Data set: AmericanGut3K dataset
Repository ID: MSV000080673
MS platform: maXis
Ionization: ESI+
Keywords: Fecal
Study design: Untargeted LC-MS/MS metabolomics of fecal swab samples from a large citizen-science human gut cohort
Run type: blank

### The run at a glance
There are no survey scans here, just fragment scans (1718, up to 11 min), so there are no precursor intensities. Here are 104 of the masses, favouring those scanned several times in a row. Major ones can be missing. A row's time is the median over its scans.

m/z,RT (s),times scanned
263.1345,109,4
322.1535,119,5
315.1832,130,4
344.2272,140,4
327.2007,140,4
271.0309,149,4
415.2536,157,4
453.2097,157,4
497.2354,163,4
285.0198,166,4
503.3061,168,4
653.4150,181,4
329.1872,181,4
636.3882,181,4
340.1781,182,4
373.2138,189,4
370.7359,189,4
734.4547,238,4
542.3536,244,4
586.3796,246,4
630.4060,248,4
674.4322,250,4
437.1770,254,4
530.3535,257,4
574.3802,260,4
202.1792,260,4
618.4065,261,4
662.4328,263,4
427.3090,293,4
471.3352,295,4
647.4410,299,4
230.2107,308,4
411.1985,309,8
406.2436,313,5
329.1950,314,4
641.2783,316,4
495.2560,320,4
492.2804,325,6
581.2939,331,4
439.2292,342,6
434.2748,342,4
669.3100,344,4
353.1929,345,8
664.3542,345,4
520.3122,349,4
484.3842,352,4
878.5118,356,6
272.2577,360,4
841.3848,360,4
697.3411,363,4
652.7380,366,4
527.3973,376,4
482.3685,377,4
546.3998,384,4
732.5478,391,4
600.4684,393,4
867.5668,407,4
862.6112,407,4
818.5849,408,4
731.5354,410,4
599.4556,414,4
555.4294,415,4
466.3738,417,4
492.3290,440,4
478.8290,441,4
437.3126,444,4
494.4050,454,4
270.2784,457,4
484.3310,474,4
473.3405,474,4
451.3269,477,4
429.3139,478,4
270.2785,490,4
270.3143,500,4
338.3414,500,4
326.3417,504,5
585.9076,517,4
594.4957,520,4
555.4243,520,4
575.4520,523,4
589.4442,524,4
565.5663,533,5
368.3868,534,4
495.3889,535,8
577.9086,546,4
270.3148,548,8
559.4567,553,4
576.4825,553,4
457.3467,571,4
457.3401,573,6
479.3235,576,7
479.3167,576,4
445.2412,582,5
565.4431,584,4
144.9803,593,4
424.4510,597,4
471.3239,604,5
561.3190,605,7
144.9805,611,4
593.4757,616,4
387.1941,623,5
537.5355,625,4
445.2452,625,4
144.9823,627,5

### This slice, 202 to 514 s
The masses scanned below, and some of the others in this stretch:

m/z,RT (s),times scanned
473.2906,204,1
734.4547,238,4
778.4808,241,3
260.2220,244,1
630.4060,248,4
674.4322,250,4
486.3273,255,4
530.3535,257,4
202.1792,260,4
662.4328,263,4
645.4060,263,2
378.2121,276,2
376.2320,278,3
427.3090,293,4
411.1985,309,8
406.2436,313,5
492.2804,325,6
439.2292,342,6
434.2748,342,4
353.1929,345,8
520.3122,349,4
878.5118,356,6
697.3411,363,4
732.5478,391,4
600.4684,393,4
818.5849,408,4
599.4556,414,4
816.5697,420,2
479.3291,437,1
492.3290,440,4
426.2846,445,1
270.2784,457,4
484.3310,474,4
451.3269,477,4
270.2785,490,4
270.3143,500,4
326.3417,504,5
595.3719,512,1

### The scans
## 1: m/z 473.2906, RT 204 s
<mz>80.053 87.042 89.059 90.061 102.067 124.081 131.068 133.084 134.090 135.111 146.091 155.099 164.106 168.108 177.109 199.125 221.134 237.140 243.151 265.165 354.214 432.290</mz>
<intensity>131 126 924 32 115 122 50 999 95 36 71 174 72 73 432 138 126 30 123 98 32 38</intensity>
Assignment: By mass alone: 146.091 C5H12N3O2+, 89.059 C4H9O2+. Commonly read as 89.059 (polyethylene glycol unit), though other structures fit. No formula scored well. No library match.

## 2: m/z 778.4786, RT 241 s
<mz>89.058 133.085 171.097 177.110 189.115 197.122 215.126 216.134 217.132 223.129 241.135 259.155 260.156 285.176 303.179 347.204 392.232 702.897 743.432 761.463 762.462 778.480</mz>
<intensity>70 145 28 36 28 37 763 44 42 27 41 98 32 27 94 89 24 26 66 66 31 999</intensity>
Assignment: Ion C35H72NO17+, likely [M+NH4]+ of C35H68O17; structure open. Confidence 0.93.
Ranked candidates for C35H68O17 [M+NH4]+: O=C(O)CCCCCCCC(=O)OCCOCCOCCOCCOCCOCCOCCOCCOCCOCCOCCOCCOCCO (in silico): 22% | none of these: 78%
Peaks: 215.126 C11H19O4+ | 259.155 C13H23O5+ | 303.179 C15H27O6+ | 347.204 C17H31O7+ | 778.480 precursor

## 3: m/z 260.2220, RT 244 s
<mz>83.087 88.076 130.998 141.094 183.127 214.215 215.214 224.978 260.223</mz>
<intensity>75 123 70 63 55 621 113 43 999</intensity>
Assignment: The ion is C14H30NO3+. Confidence 0.96.
Ranked candidates for C14H29NO3 [M+H]+: CCCCCCCCCCN(CCO)CC(=O)O (in silico): 6% | 2-(2-hydroxyethylamino)dodecanoic acid, CCCCCCCCCCC(NCCO)C(=O)O: 5% | 2-(4-hydroxybutylamino)decanoic acid, CCCCCCCCC(NCCCCO)C(=O)O: 4% | 2-(decylamino)-4-hydroxybutanoic acid, CCCCCCCCCCNC(CCO)C(=O)O: 3% | none of these: 82%
Peaks: 88.076 C4H10NO+ (C10H20O2 lost) | 214.215 C13H28NO+ (CH2O2 lost) | 260.223 precursor

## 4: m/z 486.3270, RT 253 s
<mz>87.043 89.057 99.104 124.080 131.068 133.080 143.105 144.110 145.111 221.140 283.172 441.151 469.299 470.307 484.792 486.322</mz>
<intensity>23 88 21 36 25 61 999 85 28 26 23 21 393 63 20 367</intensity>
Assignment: Ion C22H48NO10+, likely [M+NH4]+ of C22H44O10; structure open. Confidence 0.96.
Ranked candidates for C22H44O10 [M+NH4]+: CCCCCC(=O)OCCOCCOCCOCCOCCOCCOCCOCCO: 45% | none of these: 55%
Peaks: 143.105 C8H15O2+ | 469.299 C22H45O10+ (NH3 lost) | 486.322 precursor

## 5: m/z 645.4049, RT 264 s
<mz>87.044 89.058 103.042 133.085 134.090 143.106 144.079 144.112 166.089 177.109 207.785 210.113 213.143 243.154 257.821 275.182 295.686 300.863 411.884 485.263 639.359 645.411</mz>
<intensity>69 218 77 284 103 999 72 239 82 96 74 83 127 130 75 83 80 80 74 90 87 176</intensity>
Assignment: The ion is C30H61O14+. Confidence 0.93.
Ranked candidates for C30H60O14 [M+H]+: CCCCCC(=O)OCCOCCOCCOCCOCCOCCOCCOCCOCCOCCOCCOCCO: 13% | none of these: 87%
Peaks: 87.044 C4H7O2+ | 143.106 C8H15O2+ | 645.411 precursor

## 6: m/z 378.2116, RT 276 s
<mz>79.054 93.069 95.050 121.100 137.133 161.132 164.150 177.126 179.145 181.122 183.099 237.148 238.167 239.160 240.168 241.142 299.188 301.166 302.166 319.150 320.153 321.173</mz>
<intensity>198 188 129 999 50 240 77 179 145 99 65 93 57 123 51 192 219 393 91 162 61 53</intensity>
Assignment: Ion C17H32NO8+, likely [M+NH4]+ of C17H28O8; structure open. Confidence 0.94. Class: Carboxylic acids and derivatives.
Ranked candidates for C17H28O8 [M+NH4]+: [5-acetyloxy-3,3-bis(2-acetyloxyethyl)pentyl] acetate, CC(=O)OCCC(CCOC(C)=O)(CCOC(C)=O)CCOC(C)=O: 14% | 4,6,8-triacetyloxynonan-2-yl acetate, CC(=O)OC(C)CC(CC(CC(C)OC(C)=O)OC(C)=O)OC(C)=O: 11% | [(2R,3R,4R,5S)-3,4,5-triacetyloxynonan-2-yl] acetate, CCCCC(OC(C)=O)C(OC(C)=O)C(OC(C)=O)C(C)OC(C)=O: 6% | CC(=O)OCC(CCCCCC(COC(C)=O)OC(C)=O)OC(C)=O (in silico): 3% | none of these: 66%
Peaks: 79.054 C6H7+ | 93.069 C7H9+ | 95.050 C6H7O+ | 121.100 C9H13+ | 137.133 C10H17+ | 161.132 C12H17+ | 181.122 C11H17O2+ (C6H15NO6 lost) | 237.148 C14H21O3+ | 241.142 C13H21O4+ (C4H11NO4 lost) | 301.166 C15H25O6+ (C2H7NO2 lost)

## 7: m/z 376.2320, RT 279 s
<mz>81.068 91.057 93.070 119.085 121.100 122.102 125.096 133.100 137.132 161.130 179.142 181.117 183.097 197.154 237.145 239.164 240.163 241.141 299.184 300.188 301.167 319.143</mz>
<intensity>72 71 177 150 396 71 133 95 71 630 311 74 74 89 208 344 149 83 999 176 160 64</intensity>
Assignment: Ion C18H34NO7+, likely [M+NH4]+ of C18H30O7; structure open. Confidence 0.96.
Peaks: 93.070 C7H9+ | 119.085 C9H11+ | 125.096 C8H13O+ | 133.100 C10H13+ | 137.132 C10H17+ | 179.142 C12H19O+ (C6H15NO6 lost) | 197.154 C12H21O2+ (C6H13NO5 lost) | 239.164 C14H23O3+ (C4H11NO4 lost) | 299.184 C16H27O5+ (C2H7NO2 lost)

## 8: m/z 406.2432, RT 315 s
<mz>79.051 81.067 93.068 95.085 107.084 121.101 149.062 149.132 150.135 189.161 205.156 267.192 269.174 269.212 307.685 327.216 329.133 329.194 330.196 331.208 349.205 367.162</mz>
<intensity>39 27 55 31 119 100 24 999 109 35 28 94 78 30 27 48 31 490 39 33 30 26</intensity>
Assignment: Ion C19H36NO8+, likely [M+NH4]+ of C19H32O8; structure open. Confidence 0.96. Class: Carboxylic acids and derivatives.
Peaks: 121.101 C9H13+ | 149.132 C11H17+ | 269.174 C15H25O4+ (C4H11NO4 lost) | 327.216 C18H31O5+ (CH5NO3 lost) | 329.194 C17H29O6+ (C2H7NO2 lost)

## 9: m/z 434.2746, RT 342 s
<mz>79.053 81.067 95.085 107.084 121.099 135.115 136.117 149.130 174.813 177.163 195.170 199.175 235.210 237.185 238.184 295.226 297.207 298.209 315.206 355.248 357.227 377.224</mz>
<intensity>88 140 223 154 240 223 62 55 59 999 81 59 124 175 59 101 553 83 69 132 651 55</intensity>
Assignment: Ion C21H40NO8+, likely [M+NH4]+ of C21H36O8; structure open. Confidence 0.97. Class: Carboxylic acids and derivatives.
Ranked candidates for C21H36O8 [M+NH4]+: [7-acetyloxy-4,4-bis(3-acetyloxypropyl)heptyl] acetate, CC(=O)OCCCC(CCCOC(C)=O)(CCCOC(C)=O)CCCOC(C)=O: 7% | [(2S,3S,4R)-2,3,4-triacetyloxytridecyl] acetate, CCCCCCCCCC(OC(C)=O)C(OC(C)=O)C(COC(C)=O)OC(C)=O: 5% | none of these: 88%
Peaks: 95.085 C7H11+ | 107.084 C8H11+ | 177.163 C13H21+ | 237.185 C15H25O2+ (C6H15NO6 lost) | 295.226 C18H31O3+ (C3H9NO5 lost) | 297.207 C17H29O4+ (C4H11NO4 lost) | 355.248 C20H35O5+ (CH5NO3 lost) | 357.227 C19H33O6+ (C2H7NO2 lost)

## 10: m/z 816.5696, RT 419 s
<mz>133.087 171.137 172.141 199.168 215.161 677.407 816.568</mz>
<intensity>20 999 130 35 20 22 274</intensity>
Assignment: Ion C40H82NO15+, likely [M+NH4]+ of C40H78O15; structure open. Confidence 0.98.
Ranked candidates for C40H78O15 [M+NH4]+: CCCCCCCC(=O)OCCOCCOCCOCCOCCOCCOCCOCCOCCOCCOCCOCCOC(=O)CCCCCCC: 43% | CCCCCCCCCC(=O)OCCOCCOCCOCCOCCOCCOCCOCCOCCOCCOCCOCCOC(=O)CCCCC: 12% | CCCCC(CC)C(=O)OCCOCCOCCOCCOCCOCCOCCOCCOCCOCCOCCOCCOC(=O)C(CC)CCCC: 11% | CCCCCCCC(=O)OCCOCCOCCOCCOCCOCCOCCOCCOCCOCCOCCOCCOC(=O)C(CC)CCCC: 9% | none of these: 25%
Peaks: 171.137 C10H19O2+ | 816.568 precursor

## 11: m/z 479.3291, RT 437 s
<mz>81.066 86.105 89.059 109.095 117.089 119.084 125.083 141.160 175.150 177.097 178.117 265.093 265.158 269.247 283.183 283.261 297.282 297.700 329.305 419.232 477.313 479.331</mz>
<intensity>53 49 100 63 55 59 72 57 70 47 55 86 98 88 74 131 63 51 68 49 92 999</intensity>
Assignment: By mass alone: 89.059 C4H9O2+. Commonly read as 89.059 (polyethylene glycol unit), though other structures fit. No formula scored well. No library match.

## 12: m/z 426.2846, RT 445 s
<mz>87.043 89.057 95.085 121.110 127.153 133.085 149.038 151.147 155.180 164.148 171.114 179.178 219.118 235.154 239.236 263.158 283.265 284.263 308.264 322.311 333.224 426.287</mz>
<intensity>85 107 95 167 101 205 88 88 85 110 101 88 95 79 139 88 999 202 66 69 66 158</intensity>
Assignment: By mass alone: 155.180 C11H23+, 95.085 C7H11+, 87.043 C4H7O2+. No formula scored well. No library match.

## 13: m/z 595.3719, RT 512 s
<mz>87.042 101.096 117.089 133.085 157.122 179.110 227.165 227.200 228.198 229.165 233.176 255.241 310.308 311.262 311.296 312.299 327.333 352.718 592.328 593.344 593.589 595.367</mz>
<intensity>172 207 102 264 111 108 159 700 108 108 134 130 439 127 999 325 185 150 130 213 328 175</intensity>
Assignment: No formula scored well. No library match.

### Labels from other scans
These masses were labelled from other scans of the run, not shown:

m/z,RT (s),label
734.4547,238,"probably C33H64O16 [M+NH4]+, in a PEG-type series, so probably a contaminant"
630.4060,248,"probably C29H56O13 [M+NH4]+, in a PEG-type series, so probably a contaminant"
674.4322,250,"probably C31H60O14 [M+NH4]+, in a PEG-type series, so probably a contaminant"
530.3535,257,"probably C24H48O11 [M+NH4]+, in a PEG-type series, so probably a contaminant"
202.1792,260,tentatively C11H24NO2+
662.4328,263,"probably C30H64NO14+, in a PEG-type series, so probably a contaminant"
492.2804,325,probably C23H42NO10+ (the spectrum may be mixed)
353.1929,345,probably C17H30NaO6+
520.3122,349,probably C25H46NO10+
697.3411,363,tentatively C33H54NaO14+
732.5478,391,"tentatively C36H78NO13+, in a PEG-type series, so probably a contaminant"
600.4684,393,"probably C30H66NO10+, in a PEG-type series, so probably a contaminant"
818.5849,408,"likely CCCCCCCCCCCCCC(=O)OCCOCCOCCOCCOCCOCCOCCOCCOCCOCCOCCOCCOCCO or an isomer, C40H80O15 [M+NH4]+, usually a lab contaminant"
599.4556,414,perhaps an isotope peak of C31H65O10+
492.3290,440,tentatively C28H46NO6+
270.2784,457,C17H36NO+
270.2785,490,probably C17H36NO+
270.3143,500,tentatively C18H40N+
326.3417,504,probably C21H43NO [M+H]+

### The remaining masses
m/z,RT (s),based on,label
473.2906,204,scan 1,unlabelled
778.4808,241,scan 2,"probably C35H68O17 [M+NH4]+, in a PEG-type series, so probably a contaminant"
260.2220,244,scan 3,C14H30NO3+
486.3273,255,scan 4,"probably C22H44O10 [M+NH4]+, in a PEG-type series, so probably a contaminant"
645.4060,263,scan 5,"C30H61O14+, in a PEG-type series, so probably a contaminant"
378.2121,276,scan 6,probably C17H28O8 [M+NH4]+
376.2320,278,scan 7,probably C18H30O7 [M+NH4]+
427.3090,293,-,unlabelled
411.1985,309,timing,probably [M+Na]+ of the molecule that gives 406.2436 (C19H32O8)
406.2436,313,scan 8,probably C19H32O8 [M+NH4]+
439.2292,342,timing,probably [M+Na]+ of the molecule that gives 434.2748 (C21H36O8)
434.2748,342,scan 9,probably C21H36O8 [M+NH4]+
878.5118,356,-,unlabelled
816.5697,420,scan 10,probably C40H78O15 [M+NH4]+
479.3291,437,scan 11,unlabelled
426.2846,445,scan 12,unlabelled
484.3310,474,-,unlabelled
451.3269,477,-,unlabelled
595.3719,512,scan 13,unlabelled

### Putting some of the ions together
- At 313 s, 2 masses probably come from one molecule, C19H32O8: 406.2436 [M+NH4]+ and 411.1985 [M+Na]+.
- At 342 s, 2 masses probably come from one molecule, C21H36O8: 434.2748 [M+NH4]+ and 439.2292 [M+Na]+.